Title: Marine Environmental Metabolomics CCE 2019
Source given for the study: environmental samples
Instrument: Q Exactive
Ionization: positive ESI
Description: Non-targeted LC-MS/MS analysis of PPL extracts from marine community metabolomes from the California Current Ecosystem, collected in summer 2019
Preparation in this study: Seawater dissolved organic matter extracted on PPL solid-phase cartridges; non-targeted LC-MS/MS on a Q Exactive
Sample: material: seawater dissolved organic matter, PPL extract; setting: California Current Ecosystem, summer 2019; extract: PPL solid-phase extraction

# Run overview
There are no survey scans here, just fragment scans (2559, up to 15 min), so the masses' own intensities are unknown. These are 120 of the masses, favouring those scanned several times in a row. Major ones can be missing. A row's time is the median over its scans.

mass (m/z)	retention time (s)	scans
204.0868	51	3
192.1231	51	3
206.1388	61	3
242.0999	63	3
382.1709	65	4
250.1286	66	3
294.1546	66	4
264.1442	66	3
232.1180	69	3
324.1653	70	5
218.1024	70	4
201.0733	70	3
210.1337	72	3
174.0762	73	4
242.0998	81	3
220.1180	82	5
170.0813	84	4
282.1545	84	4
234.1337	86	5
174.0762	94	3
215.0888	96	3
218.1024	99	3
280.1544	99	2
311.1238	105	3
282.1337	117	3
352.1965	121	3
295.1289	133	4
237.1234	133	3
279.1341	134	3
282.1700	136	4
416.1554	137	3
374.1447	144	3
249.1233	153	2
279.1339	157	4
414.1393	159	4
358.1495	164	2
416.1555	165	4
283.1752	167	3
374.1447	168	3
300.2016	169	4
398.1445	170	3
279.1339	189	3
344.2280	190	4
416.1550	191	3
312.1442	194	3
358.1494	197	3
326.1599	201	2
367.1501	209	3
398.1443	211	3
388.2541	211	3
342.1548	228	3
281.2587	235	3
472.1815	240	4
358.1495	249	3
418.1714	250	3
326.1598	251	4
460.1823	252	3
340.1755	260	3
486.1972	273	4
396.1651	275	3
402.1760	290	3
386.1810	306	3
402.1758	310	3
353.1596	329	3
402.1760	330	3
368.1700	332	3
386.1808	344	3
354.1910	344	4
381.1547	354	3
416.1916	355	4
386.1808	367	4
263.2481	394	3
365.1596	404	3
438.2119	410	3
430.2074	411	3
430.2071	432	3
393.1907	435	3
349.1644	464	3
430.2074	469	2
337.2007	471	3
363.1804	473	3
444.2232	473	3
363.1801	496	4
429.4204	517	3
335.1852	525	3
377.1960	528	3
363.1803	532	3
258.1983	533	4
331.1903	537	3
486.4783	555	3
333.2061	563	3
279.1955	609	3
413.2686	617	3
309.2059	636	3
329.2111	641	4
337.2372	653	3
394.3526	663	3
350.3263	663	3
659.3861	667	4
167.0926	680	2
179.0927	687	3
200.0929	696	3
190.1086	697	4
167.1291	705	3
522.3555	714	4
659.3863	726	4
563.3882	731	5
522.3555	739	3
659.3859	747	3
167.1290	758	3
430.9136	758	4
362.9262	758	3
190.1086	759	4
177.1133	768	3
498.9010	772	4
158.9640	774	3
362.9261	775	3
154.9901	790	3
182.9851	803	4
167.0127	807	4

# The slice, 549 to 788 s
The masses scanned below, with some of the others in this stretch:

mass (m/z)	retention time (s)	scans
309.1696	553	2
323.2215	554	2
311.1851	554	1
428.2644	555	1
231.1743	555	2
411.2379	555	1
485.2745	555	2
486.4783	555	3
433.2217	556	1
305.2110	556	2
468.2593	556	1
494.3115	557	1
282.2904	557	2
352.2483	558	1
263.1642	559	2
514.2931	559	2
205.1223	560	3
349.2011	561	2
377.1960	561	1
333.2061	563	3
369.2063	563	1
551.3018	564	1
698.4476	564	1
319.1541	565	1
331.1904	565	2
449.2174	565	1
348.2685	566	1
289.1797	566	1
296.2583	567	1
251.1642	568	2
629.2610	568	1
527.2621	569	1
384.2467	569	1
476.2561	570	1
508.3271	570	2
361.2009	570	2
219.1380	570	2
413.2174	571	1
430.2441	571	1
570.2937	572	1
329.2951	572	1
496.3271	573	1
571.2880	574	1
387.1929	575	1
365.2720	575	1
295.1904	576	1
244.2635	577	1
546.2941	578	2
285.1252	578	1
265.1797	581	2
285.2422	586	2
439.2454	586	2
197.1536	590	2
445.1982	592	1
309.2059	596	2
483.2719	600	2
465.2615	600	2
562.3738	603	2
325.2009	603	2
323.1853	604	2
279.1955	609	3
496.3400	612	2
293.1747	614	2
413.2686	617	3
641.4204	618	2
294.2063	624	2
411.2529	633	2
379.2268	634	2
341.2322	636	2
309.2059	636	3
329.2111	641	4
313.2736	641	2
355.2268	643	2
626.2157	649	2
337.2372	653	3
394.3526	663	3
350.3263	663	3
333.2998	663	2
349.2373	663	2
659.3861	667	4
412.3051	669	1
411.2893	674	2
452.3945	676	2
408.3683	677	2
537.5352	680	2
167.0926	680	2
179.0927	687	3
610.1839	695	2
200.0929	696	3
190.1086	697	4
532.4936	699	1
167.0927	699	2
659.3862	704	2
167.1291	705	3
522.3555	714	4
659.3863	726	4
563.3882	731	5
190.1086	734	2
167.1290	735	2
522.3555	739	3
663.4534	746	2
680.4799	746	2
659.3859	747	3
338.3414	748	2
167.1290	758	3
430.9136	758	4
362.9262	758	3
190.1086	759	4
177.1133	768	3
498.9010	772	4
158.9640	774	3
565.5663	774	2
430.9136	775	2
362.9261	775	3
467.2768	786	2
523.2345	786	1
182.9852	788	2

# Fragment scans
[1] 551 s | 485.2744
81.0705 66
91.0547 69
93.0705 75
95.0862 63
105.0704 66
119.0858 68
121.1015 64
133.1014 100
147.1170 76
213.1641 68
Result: Tentatively the lipid MGMG 16:4 (C25H40O9, [M+H]+). Estimated probability 0.59.
Assigned peaks:
- 213.1641: C16H21+
- 147.1170: C11H15+
- 133.1014: C10H13+
- 121.1015: C9H13+
- 119.0858: C9H11+
- 105.0704: C8H9+
- 95.0862: C7H11+
- 93.0705: C7H9+
- 91.0547: C7H7+
- 81.0705: C6H9+

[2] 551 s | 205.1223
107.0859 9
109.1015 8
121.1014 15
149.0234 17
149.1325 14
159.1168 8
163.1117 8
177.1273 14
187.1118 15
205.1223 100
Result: Neutral losses: H2O to 187.1118, CO to 177.1273, C2H2O to 163.1117, CH2O2 to 159.1168. By mass alone: 149.1325 C11H17+, 121.1014 C9H13+, 109.1015 C8H13+, 107.0859 C8H11+.

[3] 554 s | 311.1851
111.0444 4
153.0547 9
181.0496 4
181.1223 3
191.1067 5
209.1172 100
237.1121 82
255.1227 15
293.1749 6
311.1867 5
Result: C17H27O5+; most likely C17H26O5 as [M+H]+. No structure assigned. Estimated probability 0.83.
Assigned peaks:
- 311.1867: C17H27O5+ (precursor)
- 293.1749: C17H25O4+ (H2O lost)
- 255.1227: C13H19O5+ (C4H8 lost)
- 237.1121: C13H17O4+ (C4H10O lost)
- 209.1172: C12H17O3+
- 191.1067: C12H15O2+
- 181.0496: C9H9O4+
- 153.0547: C8H9O3+
- 111.0444: C6H7O2+

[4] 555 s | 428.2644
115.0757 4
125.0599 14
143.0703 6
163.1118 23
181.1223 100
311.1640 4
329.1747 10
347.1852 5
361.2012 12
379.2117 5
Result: C22H38NO7+; most likely C22H34O7 as [M+NH4]+. No structure assigned. Estimated probability 0.88.
Assigned peaks:
- 379.2117: C21H31O6+
- 361.2012: C21H29O5+
- 181.1223: C11H17O2+
- 163.1118: C11H15O+
- 143.0703: C7H11O3+
- 125.0599: C7H9O2+
- 115.0757: C6H11O2+

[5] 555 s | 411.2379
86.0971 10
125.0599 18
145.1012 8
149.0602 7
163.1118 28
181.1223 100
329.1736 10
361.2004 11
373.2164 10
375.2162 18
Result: Comes out with scan 4, and together they fit one molecule, C22H34O7, as [M+NH4]+ there and [M+H]+ here. Without that clue: By mass alone: 163.1118 C11H15O+, 145.1012 C11H13+, 125.0599 C7H9O2+, 86.0971 C5H12N+.

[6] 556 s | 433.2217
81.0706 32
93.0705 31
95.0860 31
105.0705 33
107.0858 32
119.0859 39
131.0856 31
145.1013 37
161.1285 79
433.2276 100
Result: By mass alone: 161.1285 C7H17N2O2+, 145.1013 C11H13+, 131.0856 C10H11+, 119.0859 C9H11+, 107.0858 C8H11+, 105.0705 C8H9+, 95.0860 C7H11+, 93.0705 C7H9+, 81.0706 C6H9+.

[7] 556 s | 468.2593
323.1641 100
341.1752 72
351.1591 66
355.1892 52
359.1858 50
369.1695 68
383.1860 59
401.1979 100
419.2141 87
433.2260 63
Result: C24H38NO8+; most likely C24H34O8 as [M+NH4]+. No structure assigned. Estimated probability 0.99.
Assigned peaks:
- 401.1979: C23H29O6+
- 383.1860: C23H27O5+
- 359.1858: C21H27O5+
- 351.1591: C22H23O4+
- 341.1752: C21H25O4+

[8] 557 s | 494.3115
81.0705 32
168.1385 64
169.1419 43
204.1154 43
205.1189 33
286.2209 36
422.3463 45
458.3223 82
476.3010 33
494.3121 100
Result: Best ion formula, uncertain: C27H44NO7+. Estimated probability 0.62.
Assigned peaks:
- 494.3121: C27H44NO7+ (precursor)
- 476.3010: C27H42NO6+ (H2O lost)
- 204.1154: C13H16O2+•
- 168.1385: C10H18NO+
- 81.0705: C6H9+

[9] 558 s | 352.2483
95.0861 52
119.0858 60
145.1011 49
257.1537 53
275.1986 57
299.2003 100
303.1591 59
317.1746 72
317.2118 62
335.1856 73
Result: C20H34NO4+; most likely C20H30O4 as [M+NH4]+. No structure assigned. Estimated probability 0.90.
Assigned peaks:
- 317.2118: C20H29O3+ (H2O + NH3 lost)
- 257.1537: C17H21O2+
- 145.1011: C11H13+
- 119.0858: C9H11+
- 95.0861: C7H11+

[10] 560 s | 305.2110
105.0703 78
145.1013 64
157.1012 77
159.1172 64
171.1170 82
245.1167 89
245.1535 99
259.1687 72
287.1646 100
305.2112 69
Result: Composition C19H29O3+; not identified further. Estimated probability 1.00.
Assigned peaks:
- 305.2112: C19H29O3+ (precursor)
- 245.1535: C16H21O2+ (C3H8O lost)
- 171.1170: C13H15+
- 159.1172: C12H15+
- 157.1012: C12H13+
- 145.1013: C11H13+
- 105.0703: C8H9+

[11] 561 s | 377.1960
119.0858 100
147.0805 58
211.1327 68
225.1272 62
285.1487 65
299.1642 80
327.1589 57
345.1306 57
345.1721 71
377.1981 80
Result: C21H29O6+; most likely C21H28O6 as [M+H]+. No structure assigned. Estimated probability 0.86.
Assigned peaks:
- 377.1981: C21H29O6+ (precursor)
- 299.1642: C19H23O3+ (C2H6O3 lost)
- 285.1487: C18H21O3+ (C3H8O3 lost)
- 225.1272: C16H17O+
- 211.1327: C12H19O3+
- 147.0805: C10H11O+
- 119.0858: C9H11+

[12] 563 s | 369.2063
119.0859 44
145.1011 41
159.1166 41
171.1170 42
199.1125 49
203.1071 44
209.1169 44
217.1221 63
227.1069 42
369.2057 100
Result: Best ion formula, uncertain: C23H29O4+. Estimated probability 0.60.
Assigned peaks:
- 369.2057: C23H29O4+ (precursor)
- 227.1069: C15H15O2+
- 217.1221: C14H17O2+
- 203.1071: C13H15O2+
- 199.1125: C14H15O+
- 171.1170: C13H15+
- 159.1166: C12H15+
- 145.1011: C11H13+
- 119.0859: C9H11+

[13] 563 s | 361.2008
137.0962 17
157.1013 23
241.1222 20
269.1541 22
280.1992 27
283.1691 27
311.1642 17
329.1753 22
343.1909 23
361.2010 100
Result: Composition C21H29O5+; not identified further. Estimated probability 0.99.
Structure candidates, most likely first:
- Nigakilactone a, COC1=CC(C)C2CC3OC(=O)CC4C(C)C(O)C(O)C(C2(C)C1=O)C34C as [M+H-H2O]+ (0.04)
- sarcrassin E, COC(=O)C1=CC=C(C(C)C)CCC2=CCCC(C)(OC2=O)C(=O)CC1 as [M+H]+ (0.04)
- Brassicicene N, COCC1(O)CCC2C1=CC1(O)OC(CC3=C(C(C)C)C(=O)OC31C)C2C as [M+H-H2O]+ (0.03)
- none of these (0.89)
Assigned peaks:
- 361.2010: C21H29O5+ (precursor)
- 343.1909: C21H27O4+ (H2O lost)
- 329.1753: C20H25O4+ (CH4O lost)
- 311.1642: C20H23O3+
- 269.1541: C18H21O2+ (C3H8O3 lost)
- 241.1222: C16H17O2+
- 157.1013: C12H13+
- 137.0962: C9H13O+

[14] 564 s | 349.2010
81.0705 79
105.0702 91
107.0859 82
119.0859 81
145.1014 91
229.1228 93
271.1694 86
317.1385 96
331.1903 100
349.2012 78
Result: C20H29O5+; most likely C20H28O5 as [M+H]+. No structure assigned. Estimated probability 0.84.
Assigned peaks:
- 349.2012: C20H29O5+ (precursor)
- 271.1694: C18H23O2+ (C2H6O3 lost)
- 229.1228: C15H17O2+
- 145.1014: C11H13+
- 119.0859: C9H11+
- 107.0859: C8H11+
- 105.0702: C8H9+
- 81.0705: C6H9+

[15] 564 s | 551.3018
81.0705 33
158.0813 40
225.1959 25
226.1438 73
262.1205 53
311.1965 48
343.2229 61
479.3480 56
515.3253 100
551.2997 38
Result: By mass alone: 158.0813 C7H12NO3+, 81.0705 C6H9+.

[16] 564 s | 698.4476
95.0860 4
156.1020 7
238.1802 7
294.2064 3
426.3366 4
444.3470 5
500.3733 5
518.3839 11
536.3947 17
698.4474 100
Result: Best ion formula, uncertain: C37H64NO11+. Estimated probability 0.88.
Assigned peaks:
- 698.4474: C37H64NO11+ (precursor)
- 536.3947: C31H54NO6+
- 294.2064: C17H28NO3+
- 238.1802: C14H24NO2+
- 156.1020: C8H14NO2+
- 95.0860: C7H11+

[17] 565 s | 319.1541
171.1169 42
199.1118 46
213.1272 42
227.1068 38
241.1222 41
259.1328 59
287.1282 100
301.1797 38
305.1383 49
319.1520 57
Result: Neutral losses: CH4O to 287.1282, C2H4O2 to 259.1328. By mass alone: 171.1169 C13H15+.

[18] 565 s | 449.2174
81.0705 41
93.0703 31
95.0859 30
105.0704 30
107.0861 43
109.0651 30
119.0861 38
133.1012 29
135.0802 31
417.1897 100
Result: C24H33O8+; most likely C24H32O8 as [M+H]+. No structure assigned. Estimated probability 0.78.
Assigned peaks:
- 135.0802: C9H11O+
- 133.1012: C10H13+
- 119.0861: C9H11+
- 109.0651: C7H9O+
- 107.0861: C8H11+
- 105.0704: C8H9+
- 95.0859: C7H11+
- 93.0703: C7H9+
- 81.0705: C6H9+

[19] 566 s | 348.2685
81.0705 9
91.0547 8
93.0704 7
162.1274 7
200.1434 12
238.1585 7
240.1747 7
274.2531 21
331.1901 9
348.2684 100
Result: Best ion formula, uncertain: C25H34N+. Another ion of the same compound would help confirm this. Estimated probability 0.73.
Assigned peaks:
- 348.2684: C25H34N+ (precursor)
- 240.1747: C17H22N+
- 200.1434: C14H18N+
- 162.1274: C11H16N+
- 93.0704: C7H9+
- 91.0547: C7H7+
- 81.0705: C6H9+

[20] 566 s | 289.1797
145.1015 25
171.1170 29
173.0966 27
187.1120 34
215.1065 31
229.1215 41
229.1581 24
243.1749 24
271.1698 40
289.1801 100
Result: Composition C18H25O3+; not identified further. Estimated probability 0.97.
Structure candidates for C18H24O3 [M+H]+, most likely first:
- CC(=O)C=CC=C(C)C=CC1=C(C)C(=O)C(O)CC1(C)C (0.19)
- Hynapene B, CC1=C(C=CC=CC(=O)O)C2C(C)CC(C)CC2CC1=O (0.05)
- none of these (0.76)
Assigned peaks:
- 289.1801: C18H25O3+ (precursor)
- 271.1698: C18H23O2+ (H2O lost)
- 243.1749: C17H23O+ (CH2O2 lost)
- 215.1065: C14H15O2+ (C4H10O lost)
- 187.1120: C13H15O+
- 173.0966: C12H13O+
- 171.1170: C13H15+
- 145.1015: C11H13+

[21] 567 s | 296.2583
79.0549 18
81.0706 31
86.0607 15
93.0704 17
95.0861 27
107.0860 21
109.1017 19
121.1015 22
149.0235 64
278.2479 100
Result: Tentatively the lipid SPB 18:3;O2 (C18H33NO2, [M+H]+). Estimated probability 0.61.
Assigned peaks:
- 278.2479: C18H32NO+ (H2O lost)
- 121.1015: C9H13+
- 109.1017: C8H13+
- 107.0860: C8H11+
- 95.0861: C7H11+
- 93.0704: C7H9+
- 86.0607: C4H8NO+
- 81.0706: C6H9+
- 79.0549: C6H7+

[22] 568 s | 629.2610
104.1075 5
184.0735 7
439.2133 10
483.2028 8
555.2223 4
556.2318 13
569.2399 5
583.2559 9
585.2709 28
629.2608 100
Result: C34H37N4O8+; most likely C34H36N4O8 as [M+H]+. No structure assigned. Estimated probability 0.82.
Assigned peaks:
- 629.2608: C34H37N4O8+ (precursor)
- 585.2709: C33H37N4O6+ (CO2 lost)
- 583.2559: C33H35N4O6+ (CH2O2 lost)
- 569.2399: C32H33N4O6+ (C2H4O2 lost)
- 556.2318: C31H32N4O6+•
- 104.1075: C5H14NO+

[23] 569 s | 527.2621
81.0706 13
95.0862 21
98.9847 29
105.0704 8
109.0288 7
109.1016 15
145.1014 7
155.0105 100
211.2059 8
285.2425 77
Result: Probably LPI 14:0, C23H45O12P, as [M+H-H2O]+. Estimated probability 0.78.
Assigned peaks:
- 285.2425: C17H33O3+
- 211.2059: C14H27O+
- 155.0105: C3H8O5P+
- 145.1014: C11H13+
- 109.1016: C8H13+
- 109.0288: C6H5O2+
- 105.0704: C8H9+
- 98.9847: H4O4P+
- 95.0862: C7H11+
- 81.0706: C6H9+

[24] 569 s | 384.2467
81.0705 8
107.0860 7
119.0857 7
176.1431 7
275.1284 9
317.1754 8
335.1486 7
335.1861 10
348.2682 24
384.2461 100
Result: By mass alone: 119.0857 C9H11+, 107.0860 C8H11+, 81.0705 C6H9+.

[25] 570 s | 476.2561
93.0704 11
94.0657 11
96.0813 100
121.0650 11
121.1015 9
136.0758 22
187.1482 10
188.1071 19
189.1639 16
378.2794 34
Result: Neutral losses: H3PO4 to 378.2794. By mass alone: 136.0758 C8H10NO+, 121.1015 C9H13+, 121.0650 C8H9O+, 96.0813 C6H10N+, 94.0657 C6H8N+, 93.0704 C7H9+. Ranked ion formulas (unconfirmed): C26H39NO5P+, score 0.38.

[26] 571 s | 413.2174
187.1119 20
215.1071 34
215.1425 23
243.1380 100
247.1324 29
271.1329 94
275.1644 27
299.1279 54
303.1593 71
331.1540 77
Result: Best ion formula, uncertain: C21H33O8+.

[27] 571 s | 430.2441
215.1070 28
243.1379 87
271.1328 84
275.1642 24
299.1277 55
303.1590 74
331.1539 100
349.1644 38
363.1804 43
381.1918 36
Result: Probably not a sample metabolite as such: calcium adduct ion, CaC16H39N4O5Na+. Estimated probability 0.61.

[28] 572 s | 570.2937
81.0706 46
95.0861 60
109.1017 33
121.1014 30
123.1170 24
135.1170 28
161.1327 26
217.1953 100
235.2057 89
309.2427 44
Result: C25H48NO11S+; most likely C25H44O11S as [M+NH4]+. No structure assigned. Estimated probability 0.86.
Assigned peaks:
- 309.2427: C19H33O3+
- 235.2057: C16H27O+
- 217.1953: C16H25+
- 161.1327: C12H17+
- 135.1170: C10H15+
- 123.1170: C9H15+
- 121.1014: C9H13+
- 109.1017: C8H13+
- 95.0861: C7H11+
- 81.0706: C6H9+

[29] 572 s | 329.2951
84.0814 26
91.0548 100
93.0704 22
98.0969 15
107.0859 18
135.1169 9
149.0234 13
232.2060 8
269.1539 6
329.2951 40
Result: C22H37N2+; most likely C22H36N2 as [M+H]+. No structure assigned. Estimated probability 0.84.
Structure candidates for C22H36N2 [M+H]+, most likely first:
- Conimin, CNC1CCC2(C)C(=CCC3C2CCC24CNC(C)C2CCC34)C1 (0.10)
- none of these (0.90)
Assigned peaks:
- 329.2951: C22H37N2+ (precursor)
- 232.2060: C16H26N+ (C6H11N lost)
- 135.1169: C10H15+
- 107.0859: C8H11+
- 98.0969: C6H12N+
- 93.0704: C7H9+
- 91.0548: C7H7+
- 84.0814: C5H10N+

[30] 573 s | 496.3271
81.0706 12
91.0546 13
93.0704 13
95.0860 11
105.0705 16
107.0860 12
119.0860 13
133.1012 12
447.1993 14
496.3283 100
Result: Best ion formula, uncertain: C27H46NO7+. Estimated probability 0.88.
Assigned peaks:
- 496.3283: C27H46NO7+ (precursor)
- 133.1012: C10H13+
- 119.0860: C9H11+
- 107.0860: C8H11+
- 105.0705: C8H9+
- 95.0860: C7H11+
- 93.0704: C7H9+
- 91.0546: C7H7+
- 81.0706: C6H9+

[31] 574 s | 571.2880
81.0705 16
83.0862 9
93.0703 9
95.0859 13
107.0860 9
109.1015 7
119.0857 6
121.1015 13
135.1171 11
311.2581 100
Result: Tentatively the lipid LPI 16:1 (C25H47O12P, [M+H]+). Estimated probability 0.59.
Assigned peaks:
- 311.2581: C19H35O3+
- 135.1171: C10H15+
- 121.1015: C9H13+
- 119.0857: C9H11+
- 109.1015: C8H13+
- 107.0860: C8H11+
- 95.0859: C7H11+
- 93.0703: C7H9+
- 83.0862: C6H11+
- 81.0705: C6H9+

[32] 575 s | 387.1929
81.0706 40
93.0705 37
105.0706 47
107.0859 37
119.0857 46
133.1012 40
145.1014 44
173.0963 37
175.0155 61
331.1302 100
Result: Best ion formula, uncertain: C21H32KO4+. Estimated probability 0.69.
Assigned peaks:
- 175.0155: C8H8KO2+
- 173.0963: C12H13O+
- 145.1014: C11H13+
- 133.1012: C10H13+
- 119.0857: C9H11+
- 107.0859: C8H11+
- 105.0706: C8H9+
- 93.0705: C7H9+
- 81.0706: C6H9+

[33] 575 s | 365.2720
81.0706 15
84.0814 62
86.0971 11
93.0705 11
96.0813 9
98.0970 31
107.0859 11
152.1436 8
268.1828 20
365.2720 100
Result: By mass alone: 152.1436 C10H18N+, 107.0859 C8H11+, 98.0970 C6H12N+, 96.0813 C6H10N+, 93.0705 C7H9+, 86.0971 C5H12N+, 84.0814 C5H10N+, 81.0706 C6H9+.

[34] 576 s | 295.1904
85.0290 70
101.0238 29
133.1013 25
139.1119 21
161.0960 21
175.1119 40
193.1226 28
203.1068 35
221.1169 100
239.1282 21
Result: C17H27O4+; most likely C17H26O4 as [M+H]+. No structure assigned. Estimated probability 0.83.
Assigned peaks:
- 239.1282: C13H19O4+ (C4H8 lost)
- 193.1226: C12H17O2+
- 175.1119: C12H15O+
- 161.0960: C11H13O+
- 139.1119: C9H15O+
- 133.1013: C10H13+
- 101.0238: C4H5O3+
- 85.0290: C4H5O2+

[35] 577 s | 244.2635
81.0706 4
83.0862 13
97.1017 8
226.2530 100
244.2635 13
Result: Tentatively the lipid SPB 15:0;O (C15H33NO, [M+H]+). Estimated probability 0.59.
Assigned peaks:
- 244.2635: C15H34NO+ (precursor)
- 226.2530: C15H32N+ (H2O lost)
- 97.1017: C7H13+
- 83.0862: C6H11+
- 81.0706: C6H9+

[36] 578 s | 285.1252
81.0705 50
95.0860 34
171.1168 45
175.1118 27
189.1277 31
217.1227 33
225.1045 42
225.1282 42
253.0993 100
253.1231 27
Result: Best ion formula, uncertain: C15H22ClO3+. Estimated probability 0.64.
Assigned peaks:
- 253.0993: C14H18ClO2+ (CH4O lost)
- 225.1045: C13H18ClO+ (C2H4O2 lost)
- 217.1227: C14H17O2+
- 189.1277: C13H17O+ (C2H5ClO2 lost)
- 175.1118: C12H15O+
- 171.1168: C13H15+
- 95.0860: C7H11+
- 81.0705: C6H9+

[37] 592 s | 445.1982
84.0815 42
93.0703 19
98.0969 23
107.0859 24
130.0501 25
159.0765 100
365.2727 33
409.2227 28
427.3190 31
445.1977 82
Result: Neutral losses: HCl to 409.2227. By mass alone: 159.0765 C6H11N2O3+, 130.0501 C5H8NO3+, 107.0859 C8H11+, 98.0969 C6H12N+, 93.0703 C7H9+, 84.0815 C5H10N+.

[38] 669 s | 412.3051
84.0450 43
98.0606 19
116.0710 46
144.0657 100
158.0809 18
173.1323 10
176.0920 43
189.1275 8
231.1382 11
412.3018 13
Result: C23H42NO5+; most likely C23H41NO5 as [M+H]+. No structure assigned. Estimated probability 0.86.
Structure candidates for C23H41NO5 [M+H]+, most likely first:
- CCCCCCCCCCCCCC=CC(=O)NC(CCC(=O)OC)C(=O)OC (in silico) (0.11)
- none of these (0.89)
Assigned peaks:
- 189.1275: C13H17O+
- 176.0920: C7H14NO4+
- 173.1323: C13H17+
- 158.0809: C7H12NO3+
- 144.0657: C6H10NO3+
- 116.0710: C5H10NO2+
- 98.0606: C5H8NO+
- 84.0450: C4H6NO+

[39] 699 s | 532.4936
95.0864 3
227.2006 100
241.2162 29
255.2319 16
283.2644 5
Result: Best ion formula, uncertain: C31H66NO5+. Estimated probability 0.63.
Structure candidates for C31H62O5 [M+NH4]+, most likely first:
- 2-[2-(2-tridecoxyethoxy)ethoxy]ethyl dodecanoate, CCCCCCCCCCCCCOCCOCCOCCOC(=O)CCCCCCCCCCC (0.42)
- none of these (0.58)
Assigned peaks:
- 283.2644: C18H35O2+
- 255.2319: C16H31O2+
- 241.2162: C15H29O2+
- 227.2006: C14H27O2+

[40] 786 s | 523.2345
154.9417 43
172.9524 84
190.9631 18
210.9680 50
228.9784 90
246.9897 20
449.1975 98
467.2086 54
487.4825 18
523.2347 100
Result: No confident match or formula.

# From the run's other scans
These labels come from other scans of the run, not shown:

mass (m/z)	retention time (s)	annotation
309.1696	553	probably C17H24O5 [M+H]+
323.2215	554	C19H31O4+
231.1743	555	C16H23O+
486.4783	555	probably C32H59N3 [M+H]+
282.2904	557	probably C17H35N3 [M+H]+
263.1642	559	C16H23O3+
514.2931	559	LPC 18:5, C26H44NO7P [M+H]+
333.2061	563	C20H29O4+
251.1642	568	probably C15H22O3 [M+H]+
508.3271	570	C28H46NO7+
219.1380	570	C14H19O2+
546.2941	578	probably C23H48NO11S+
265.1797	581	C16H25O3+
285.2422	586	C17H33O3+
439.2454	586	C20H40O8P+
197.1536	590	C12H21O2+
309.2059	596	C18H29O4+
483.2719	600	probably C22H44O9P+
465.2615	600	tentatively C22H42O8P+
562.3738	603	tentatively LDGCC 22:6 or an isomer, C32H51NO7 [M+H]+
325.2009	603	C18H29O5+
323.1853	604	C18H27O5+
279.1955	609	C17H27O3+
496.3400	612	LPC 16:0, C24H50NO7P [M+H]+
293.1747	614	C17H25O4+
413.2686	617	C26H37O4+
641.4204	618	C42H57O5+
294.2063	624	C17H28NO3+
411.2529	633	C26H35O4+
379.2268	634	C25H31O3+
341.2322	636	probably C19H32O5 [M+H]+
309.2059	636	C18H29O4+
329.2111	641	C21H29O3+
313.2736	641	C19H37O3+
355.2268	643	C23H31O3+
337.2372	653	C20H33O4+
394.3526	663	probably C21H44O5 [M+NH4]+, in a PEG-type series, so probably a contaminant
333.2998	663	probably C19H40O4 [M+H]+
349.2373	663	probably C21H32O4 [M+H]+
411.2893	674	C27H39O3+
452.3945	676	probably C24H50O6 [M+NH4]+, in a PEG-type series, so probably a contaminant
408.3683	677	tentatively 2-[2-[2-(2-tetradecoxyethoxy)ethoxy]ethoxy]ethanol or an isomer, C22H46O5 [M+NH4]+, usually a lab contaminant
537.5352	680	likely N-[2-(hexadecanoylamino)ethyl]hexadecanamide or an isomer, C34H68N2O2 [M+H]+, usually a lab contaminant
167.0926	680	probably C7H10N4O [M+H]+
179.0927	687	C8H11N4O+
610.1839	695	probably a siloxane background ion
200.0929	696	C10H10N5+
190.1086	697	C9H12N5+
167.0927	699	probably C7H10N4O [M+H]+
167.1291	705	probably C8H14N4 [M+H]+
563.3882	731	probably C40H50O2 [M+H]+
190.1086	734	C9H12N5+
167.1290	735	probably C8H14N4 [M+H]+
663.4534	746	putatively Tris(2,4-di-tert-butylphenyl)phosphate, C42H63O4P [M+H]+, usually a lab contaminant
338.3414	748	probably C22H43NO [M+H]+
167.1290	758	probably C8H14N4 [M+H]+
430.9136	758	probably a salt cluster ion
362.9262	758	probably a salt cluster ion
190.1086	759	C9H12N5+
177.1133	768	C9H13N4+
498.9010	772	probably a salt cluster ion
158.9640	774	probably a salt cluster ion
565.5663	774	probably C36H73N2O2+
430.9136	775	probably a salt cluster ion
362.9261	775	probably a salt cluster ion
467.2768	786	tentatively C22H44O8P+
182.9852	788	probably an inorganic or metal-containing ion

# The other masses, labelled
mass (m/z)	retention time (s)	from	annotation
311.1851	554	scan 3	probably C17H26O5 [M+H]+
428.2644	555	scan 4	probably C22H34O7 [M+NH4]+
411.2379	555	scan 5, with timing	probably [M+H]+ of the molecule that gives 428.2644 (C22H34O7)
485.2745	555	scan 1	tentatively MGMG 16:4, C25H40O9 [M+H]+
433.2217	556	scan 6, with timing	probably [M+H-H2O]+ of the molecule that gives 468.2593 (C24H34O8)
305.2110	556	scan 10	C19H29O3+
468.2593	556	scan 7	probably C24H34O8 [M+NH4]+
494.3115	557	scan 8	tentatively C27H44NO7+
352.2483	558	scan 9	probably C20H30O4 [M+NH4]+
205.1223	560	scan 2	unknown
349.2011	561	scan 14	probably C20H28O5 [M+H]+
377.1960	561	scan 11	probably C21H28O6 [M+H]+
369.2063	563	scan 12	tentatively C23H29O4+
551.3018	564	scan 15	unknown
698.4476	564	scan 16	tentatively C37H64NO11+
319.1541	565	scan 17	unknown
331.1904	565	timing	probably [M+H-H2O]+ of the molecule that gives 349.2011 (C20H28O5)
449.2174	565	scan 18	probably C24H32O8 [M+H]+
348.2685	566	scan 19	tentatively C25H34N+
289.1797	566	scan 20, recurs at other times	C18H25O3+ (perhaps background, or a peak's tail)
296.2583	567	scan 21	tentatively SPB 18:3;O2, C18H33NO2 [M+H]+
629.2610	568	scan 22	probably C34H36N4O8 [M+H]+
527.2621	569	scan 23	likely LPI 14:0, C23H45O12P [M+H-H2O]+
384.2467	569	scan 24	unknown
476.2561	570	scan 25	unknown
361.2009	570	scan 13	C21H29O5+
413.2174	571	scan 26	tentatively C21H33O8+
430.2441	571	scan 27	probably a calcium adduct ion
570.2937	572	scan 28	probably C25H44O11S [M+NH4]+
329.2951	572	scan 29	probably C22H36N2 [M+H]+
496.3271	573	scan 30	tentatively C27H46NO7+
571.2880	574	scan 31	tentatively LPI 16:1, C25H47O12P [M+H]+
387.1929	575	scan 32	tentatively C21H32KO4+
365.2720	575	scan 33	unknown
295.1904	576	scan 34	probably C17H26O4 [M+H]+
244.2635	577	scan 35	tentatively SPB 15:0;O, C15H33NO [M+H]+
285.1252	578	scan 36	tentatively C15H22ClO3+
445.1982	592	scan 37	unknown
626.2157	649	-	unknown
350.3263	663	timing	probably [M+NH4]+ of the molecule that gives 333.2998 (C19H40O4)
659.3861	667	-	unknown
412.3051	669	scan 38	probably C23H41NO5 [M+H]+
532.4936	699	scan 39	tentatively C31H66NO5+
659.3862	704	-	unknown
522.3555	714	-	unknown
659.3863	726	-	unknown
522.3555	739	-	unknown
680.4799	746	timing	probably [M+NH4]+ of the molecule that gives 663.4534 (putatively Tris(2,4-di-tert-butylphenyl)phosphate), usually a lab contaminant
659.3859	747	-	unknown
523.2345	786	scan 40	unknown

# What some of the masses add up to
- At 555 s, 2 masses probably come from one molecule, C22H34O7: 428.2644 [M+NH4]+ and 411.2379 [M+H]+.
- At 556 s, 2 masses probably come from one molecule, C24H34O8: 468.2593 [M+NH4]+ and 433.2217 [M+H-H2O]+.
- At 561 s, 2 masses probably come from one molecule, C20H28O5: 349.2011 [M+H]+ and 331.1904 [M+H-H2O]+.
- At 663 s, 2 masses probably come from one molecule, C19H40O4: 333.2998 [M+H]+ and 350.3263 [M+NH4]+.
- At 746 s, 2 masses probably come from one molecule, putatively Tris(2,4-di-tert-butylphenyl)phosphate (C42H63O4P), usually a lab contaminant: 663.4534 [M+H]+ and 680.4799 [M+NH4]+.